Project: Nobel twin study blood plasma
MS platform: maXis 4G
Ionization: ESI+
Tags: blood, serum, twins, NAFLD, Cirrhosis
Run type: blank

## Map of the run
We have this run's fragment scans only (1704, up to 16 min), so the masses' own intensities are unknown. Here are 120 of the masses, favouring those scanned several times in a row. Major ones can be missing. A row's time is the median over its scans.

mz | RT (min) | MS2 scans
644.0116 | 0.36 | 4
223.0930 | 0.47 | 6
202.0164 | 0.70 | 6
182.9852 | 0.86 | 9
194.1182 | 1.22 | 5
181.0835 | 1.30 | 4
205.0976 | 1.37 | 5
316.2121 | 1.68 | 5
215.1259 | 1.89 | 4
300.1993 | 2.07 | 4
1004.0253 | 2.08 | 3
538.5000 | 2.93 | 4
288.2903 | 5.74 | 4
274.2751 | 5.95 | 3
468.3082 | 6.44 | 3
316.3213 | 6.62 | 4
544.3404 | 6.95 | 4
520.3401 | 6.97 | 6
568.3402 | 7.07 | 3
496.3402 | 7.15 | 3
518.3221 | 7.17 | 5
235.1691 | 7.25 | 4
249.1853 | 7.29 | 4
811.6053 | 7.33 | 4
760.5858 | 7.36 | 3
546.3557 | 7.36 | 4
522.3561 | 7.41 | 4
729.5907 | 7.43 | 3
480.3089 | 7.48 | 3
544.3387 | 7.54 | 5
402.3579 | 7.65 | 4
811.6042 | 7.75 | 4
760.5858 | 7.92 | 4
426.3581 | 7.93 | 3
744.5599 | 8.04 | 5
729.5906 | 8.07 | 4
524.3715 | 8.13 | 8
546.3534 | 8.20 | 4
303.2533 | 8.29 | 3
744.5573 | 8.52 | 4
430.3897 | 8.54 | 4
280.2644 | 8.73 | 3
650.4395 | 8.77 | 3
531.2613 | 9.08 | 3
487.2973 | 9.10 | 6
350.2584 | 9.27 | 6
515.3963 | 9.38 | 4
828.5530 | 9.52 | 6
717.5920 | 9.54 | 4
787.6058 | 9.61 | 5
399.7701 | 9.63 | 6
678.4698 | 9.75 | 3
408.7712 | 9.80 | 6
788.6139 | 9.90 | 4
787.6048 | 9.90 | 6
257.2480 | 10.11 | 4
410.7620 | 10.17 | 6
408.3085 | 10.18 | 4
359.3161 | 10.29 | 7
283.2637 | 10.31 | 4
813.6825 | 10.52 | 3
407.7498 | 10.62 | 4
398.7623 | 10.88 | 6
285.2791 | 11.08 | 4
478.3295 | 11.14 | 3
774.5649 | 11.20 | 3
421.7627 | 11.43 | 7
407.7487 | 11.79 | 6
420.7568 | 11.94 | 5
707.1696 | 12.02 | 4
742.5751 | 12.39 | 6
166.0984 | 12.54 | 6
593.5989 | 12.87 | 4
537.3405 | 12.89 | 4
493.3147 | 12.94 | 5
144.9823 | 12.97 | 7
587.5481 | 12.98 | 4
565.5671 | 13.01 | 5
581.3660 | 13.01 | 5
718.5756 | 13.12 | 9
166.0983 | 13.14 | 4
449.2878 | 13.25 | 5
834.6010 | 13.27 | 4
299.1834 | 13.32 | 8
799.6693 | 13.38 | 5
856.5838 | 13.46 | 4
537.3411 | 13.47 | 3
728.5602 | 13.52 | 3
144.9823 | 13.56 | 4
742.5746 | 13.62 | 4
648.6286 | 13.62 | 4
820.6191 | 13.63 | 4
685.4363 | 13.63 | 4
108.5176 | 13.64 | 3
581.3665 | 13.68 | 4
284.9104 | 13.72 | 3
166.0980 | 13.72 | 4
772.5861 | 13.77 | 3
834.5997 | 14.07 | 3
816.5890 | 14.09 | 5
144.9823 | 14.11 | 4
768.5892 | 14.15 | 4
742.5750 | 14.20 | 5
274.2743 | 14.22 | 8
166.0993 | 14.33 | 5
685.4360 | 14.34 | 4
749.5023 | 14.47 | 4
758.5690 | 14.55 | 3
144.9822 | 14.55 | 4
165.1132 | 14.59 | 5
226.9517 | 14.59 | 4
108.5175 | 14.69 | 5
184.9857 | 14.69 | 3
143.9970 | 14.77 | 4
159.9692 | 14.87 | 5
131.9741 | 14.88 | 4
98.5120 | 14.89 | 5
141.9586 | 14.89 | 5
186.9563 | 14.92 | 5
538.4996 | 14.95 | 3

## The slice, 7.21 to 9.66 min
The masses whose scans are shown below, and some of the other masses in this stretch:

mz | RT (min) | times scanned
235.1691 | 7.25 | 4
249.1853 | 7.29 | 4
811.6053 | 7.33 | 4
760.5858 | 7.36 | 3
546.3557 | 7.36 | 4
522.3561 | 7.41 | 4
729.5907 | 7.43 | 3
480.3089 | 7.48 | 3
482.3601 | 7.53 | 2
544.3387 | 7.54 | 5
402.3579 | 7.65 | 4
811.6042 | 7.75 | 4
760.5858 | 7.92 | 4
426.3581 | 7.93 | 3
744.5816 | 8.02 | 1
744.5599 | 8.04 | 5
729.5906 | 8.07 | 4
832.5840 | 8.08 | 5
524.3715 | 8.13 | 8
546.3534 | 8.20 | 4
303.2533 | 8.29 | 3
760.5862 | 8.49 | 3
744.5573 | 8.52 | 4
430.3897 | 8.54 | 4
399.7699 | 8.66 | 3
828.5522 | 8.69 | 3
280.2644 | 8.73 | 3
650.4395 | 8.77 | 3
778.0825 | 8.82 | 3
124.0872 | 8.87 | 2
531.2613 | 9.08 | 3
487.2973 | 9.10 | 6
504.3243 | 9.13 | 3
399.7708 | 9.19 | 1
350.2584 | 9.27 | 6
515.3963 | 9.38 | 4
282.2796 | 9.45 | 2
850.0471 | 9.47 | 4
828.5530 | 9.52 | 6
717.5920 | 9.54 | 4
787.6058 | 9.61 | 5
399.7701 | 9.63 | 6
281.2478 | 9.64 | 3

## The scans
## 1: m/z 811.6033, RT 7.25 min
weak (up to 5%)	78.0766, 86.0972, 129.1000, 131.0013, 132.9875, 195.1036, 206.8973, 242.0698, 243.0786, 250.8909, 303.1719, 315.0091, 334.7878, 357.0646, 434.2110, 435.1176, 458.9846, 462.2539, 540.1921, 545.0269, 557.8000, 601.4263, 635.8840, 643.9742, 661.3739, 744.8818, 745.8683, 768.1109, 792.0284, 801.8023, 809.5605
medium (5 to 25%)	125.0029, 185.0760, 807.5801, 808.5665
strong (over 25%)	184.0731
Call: Probably PC 38:4, C46H84NO8P, as [M+H]+. The selected precursor is its M+1 isotope peak.

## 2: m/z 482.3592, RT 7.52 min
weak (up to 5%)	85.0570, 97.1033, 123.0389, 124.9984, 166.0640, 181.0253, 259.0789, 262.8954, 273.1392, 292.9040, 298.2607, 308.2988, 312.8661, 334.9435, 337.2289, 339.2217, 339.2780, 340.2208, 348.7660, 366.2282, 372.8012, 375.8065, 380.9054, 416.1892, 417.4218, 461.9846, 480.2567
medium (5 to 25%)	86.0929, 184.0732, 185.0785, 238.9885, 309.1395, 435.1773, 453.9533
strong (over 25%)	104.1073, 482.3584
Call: Ion formula C24H53NO6P+; adduct and structure open. A better scan would help confirm this.

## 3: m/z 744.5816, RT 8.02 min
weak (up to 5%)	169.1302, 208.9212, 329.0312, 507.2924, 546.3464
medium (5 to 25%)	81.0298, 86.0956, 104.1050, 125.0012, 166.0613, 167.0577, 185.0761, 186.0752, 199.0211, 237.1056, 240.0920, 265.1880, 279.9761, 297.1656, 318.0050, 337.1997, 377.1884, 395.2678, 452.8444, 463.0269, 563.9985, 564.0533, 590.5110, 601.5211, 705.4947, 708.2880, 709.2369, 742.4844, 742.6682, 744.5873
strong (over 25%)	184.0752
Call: Ion formula probably C42H81NO7P+. The selected precursor is its M+2 isotope peak.

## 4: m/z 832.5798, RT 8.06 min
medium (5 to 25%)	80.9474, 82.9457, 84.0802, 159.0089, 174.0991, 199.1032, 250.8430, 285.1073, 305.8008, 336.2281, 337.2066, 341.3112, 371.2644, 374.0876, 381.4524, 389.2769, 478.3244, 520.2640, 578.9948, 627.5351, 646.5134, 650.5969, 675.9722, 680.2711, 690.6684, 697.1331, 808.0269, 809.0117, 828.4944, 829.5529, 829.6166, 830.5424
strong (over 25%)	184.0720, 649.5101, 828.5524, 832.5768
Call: Low-mass fragments fit 84.0802 C5H10N+.

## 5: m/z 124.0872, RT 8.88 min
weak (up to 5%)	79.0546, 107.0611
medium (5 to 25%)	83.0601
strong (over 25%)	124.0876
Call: Ion formula C6H10N3+; adduct and structure open.

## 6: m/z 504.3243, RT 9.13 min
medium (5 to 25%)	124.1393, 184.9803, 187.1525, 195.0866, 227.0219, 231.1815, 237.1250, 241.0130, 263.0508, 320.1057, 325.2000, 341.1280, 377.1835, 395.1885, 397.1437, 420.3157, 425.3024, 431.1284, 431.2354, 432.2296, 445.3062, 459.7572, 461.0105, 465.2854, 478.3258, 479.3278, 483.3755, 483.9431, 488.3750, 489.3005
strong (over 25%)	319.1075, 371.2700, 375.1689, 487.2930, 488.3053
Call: Ion formula probably C31H42N3O3+. A better scan would help confirm this.

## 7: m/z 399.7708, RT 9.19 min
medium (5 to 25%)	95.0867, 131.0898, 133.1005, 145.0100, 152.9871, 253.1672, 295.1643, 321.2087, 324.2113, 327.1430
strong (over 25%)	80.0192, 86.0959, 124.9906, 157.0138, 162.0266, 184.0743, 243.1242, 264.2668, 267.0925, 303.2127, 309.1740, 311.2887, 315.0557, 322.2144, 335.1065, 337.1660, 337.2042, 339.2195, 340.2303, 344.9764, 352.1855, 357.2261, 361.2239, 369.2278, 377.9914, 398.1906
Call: Low-mass fragments fit 157.0138 C6H5O5+, 86.0959 C5H12N+.

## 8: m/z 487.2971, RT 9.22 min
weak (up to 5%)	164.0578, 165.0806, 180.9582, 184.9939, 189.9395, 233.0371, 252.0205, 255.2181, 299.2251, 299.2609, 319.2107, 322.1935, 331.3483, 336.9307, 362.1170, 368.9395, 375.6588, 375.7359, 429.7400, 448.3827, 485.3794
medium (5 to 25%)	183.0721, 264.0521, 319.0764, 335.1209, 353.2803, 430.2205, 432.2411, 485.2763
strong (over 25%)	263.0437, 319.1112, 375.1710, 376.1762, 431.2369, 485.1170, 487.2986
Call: Tentatively CC(C)(C)c1cc2c(c(C(C)(C)C)c1)OP(=O)(O)Oc1c(cc(C(C)(C)C)cc1C(C)(C)C)C2 (C29H43O4P, [M+H]+).
Candidates for C29H43O4P [M+H]+, with the chance of each: CC(C)(C)c1cc2c(c(C(C)(C)C)c1)OP(=O)(O)Oc1c(cc(C(C)(C)C)cc1C(C)(C)C)C2, p=0.54; not listed, p=0.46

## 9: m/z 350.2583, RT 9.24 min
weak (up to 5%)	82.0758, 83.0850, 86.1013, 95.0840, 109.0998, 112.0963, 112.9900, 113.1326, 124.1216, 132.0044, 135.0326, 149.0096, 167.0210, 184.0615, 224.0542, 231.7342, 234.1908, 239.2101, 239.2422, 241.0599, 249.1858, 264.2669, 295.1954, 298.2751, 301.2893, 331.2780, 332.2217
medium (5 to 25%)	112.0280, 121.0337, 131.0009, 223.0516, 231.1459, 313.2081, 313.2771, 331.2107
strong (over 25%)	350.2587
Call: Low-mass fragments fit 113.1326 C8H17+, 83.0850 C6H11+.

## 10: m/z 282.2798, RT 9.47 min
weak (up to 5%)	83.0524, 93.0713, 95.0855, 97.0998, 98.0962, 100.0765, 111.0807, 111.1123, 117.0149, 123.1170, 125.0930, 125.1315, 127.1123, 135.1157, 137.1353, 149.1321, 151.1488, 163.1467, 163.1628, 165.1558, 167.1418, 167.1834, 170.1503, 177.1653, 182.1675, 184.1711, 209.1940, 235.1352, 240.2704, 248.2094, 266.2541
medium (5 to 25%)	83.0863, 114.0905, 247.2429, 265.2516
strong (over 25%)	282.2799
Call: Ion formula C18H36NO+; adduct and structure open.

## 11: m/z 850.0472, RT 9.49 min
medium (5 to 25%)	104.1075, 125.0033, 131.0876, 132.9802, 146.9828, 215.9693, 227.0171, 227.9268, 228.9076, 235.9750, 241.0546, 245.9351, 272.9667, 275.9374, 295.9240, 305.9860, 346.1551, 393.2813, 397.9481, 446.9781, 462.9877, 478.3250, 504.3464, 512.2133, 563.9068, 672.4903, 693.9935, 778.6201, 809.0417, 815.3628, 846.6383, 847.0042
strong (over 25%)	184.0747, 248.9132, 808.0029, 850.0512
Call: Losses from the precursor: C3H6 to 808.0029. Low-mass fragments fit 104.1075 C5H14NO+.

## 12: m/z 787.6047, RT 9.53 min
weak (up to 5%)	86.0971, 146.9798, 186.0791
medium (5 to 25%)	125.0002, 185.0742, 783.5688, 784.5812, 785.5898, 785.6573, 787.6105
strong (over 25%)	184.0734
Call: Ion formula C44H85NO8P+; adduct and structure open. Class: Glycerophospholipids. The selected precursor is its M+1 isotope peak.

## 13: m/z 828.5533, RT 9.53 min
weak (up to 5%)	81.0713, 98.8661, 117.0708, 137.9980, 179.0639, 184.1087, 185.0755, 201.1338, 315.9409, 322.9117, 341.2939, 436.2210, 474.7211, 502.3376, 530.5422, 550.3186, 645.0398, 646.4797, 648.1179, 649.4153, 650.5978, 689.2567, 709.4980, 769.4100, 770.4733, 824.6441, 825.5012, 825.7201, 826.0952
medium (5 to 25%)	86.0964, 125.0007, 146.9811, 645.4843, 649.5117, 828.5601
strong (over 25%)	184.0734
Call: Ion formula probably C48H79NO8P+. Class: Glycerophospholipids.

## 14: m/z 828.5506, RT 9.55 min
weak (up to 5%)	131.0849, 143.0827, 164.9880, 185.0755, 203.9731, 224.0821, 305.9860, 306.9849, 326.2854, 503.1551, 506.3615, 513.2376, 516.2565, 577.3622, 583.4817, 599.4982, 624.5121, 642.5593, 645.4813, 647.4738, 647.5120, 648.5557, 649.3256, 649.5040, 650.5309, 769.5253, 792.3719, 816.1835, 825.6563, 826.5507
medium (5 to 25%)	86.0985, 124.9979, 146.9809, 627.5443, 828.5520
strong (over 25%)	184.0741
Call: Probably PC 40:8;O, C48H80NO9P, as [M+H-H2O]+.

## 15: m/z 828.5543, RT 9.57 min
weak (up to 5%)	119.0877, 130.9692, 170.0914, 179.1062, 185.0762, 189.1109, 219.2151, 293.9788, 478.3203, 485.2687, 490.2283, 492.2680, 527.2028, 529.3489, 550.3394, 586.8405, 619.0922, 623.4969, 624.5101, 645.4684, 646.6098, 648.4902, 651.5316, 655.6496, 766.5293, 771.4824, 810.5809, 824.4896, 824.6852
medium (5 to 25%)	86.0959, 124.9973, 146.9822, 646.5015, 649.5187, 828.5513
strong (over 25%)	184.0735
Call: Probably PC 40:9, C48H78NO8P, as [M+H]+.

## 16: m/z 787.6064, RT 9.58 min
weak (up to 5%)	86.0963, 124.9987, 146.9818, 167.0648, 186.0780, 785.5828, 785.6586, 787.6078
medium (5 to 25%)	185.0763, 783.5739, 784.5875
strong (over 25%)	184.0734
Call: Ion formula C44H85NO8P+; adduct and structure open. The selected precursor is its M+1 isotope peak.

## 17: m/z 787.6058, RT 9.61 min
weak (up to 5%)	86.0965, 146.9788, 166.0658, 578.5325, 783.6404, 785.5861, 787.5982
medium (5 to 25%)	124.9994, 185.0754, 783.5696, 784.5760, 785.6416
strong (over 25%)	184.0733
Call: Ion formula C44H85NO8P+; adduct and structure open. The selected precursor is its M+1 isotope peak.

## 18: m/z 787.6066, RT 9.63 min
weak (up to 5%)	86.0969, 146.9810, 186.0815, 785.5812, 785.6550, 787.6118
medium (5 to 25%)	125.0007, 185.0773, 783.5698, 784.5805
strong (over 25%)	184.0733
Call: Ion formula probably C44H85NO8P+. The selected precursor is its M+1 isotope peak.

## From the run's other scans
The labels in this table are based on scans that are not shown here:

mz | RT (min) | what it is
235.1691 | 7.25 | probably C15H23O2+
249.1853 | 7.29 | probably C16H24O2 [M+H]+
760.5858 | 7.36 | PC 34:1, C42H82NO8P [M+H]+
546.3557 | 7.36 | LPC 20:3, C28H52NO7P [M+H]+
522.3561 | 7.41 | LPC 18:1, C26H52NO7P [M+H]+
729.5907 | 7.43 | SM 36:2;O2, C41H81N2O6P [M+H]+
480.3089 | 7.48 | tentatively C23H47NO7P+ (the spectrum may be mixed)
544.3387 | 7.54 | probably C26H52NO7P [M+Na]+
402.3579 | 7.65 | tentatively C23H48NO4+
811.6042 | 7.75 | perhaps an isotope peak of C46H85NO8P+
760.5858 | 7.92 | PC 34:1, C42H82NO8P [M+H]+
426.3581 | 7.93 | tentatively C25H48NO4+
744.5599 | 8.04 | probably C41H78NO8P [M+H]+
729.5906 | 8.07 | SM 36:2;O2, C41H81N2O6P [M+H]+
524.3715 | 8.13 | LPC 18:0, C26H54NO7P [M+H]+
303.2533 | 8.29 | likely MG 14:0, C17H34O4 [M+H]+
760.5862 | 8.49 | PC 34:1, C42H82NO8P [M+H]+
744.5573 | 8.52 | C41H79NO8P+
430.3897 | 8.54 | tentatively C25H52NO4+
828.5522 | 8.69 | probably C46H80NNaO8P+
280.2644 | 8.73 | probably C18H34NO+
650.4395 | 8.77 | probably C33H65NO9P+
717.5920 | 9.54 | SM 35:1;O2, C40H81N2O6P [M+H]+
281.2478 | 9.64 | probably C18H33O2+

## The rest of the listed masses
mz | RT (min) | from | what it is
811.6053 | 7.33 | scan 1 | perhaps an isotope peak of C46H85NO8P+
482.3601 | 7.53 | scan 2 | probably C24H53NO6P+
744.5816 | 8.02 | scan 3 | perhaps an isotope peak of C42H81NO7P+
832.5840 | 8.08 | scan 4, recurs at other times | not assigned (perhaps background, or a peak's tail)
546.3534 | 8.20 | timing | probably [M+Na]+ of the molecule that gives 524.3715 (LPC 18:0)
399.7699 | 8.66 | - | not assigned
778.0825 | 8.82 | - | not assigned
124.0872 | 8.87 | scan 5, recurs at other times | C6H10N3+ (perhaps background, or a peak's tail)
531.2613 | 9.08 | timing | probably [M+2Na-H]+ of the molecule that gives 487.2973 (C29H43O4P), usually a lab contaminant
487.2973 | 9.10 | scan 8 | tentatively CC(C)(C)c1cc2c(c(C(C)(C)C)c1)OP(=O)(O)Oc1c(cc(C(C)(C)C)cc1C(C)(C)C)C2, C29H43O4P [M+H]+, usually a lab contaminant
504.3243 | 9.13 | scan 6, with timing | tentatively C31H42N3O3+, though it may just be [M+NH4]+ of the molecule that gives 487.2973 (C29H43O4P), usually a lab contaminant
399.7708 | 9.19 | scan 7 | not assigned
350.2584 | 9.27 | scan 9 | not assigned
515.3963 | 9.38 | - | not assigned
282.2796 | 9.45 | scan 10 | probably C18H36NO+
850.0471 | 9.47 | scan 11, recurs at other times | not assigned (perhaps background, or a peak's tail)
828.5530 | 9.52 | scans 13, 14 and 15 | likely PC 40:8;O, C48H80NO9P [M+H-H2O]+
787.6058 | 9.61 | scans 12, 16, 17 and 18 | perhaps an isotope peak of C44H85NO8P+
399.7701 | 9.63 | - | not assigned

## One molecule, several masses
- At 8.13 min, 2 masses probably come from one molecule, LPC 18:0 (C26H54NO7P): 524.3715 [M+H]+ and 546.3534 [M+Na]+.
- At 9.10 min, 2 masses probably come from one molecule, tentatively CC(C)(C)c1cc2c(c(C(C)(C)C)c1)OP(=O)(O)Oc1c(cc(C(C)(C)C)cc1C(C)(C)C)C2 (C29H43O4P), usually a lab contaminant: 487.2973 [M+H]+ and 531.2613 [M+2Na-H]+.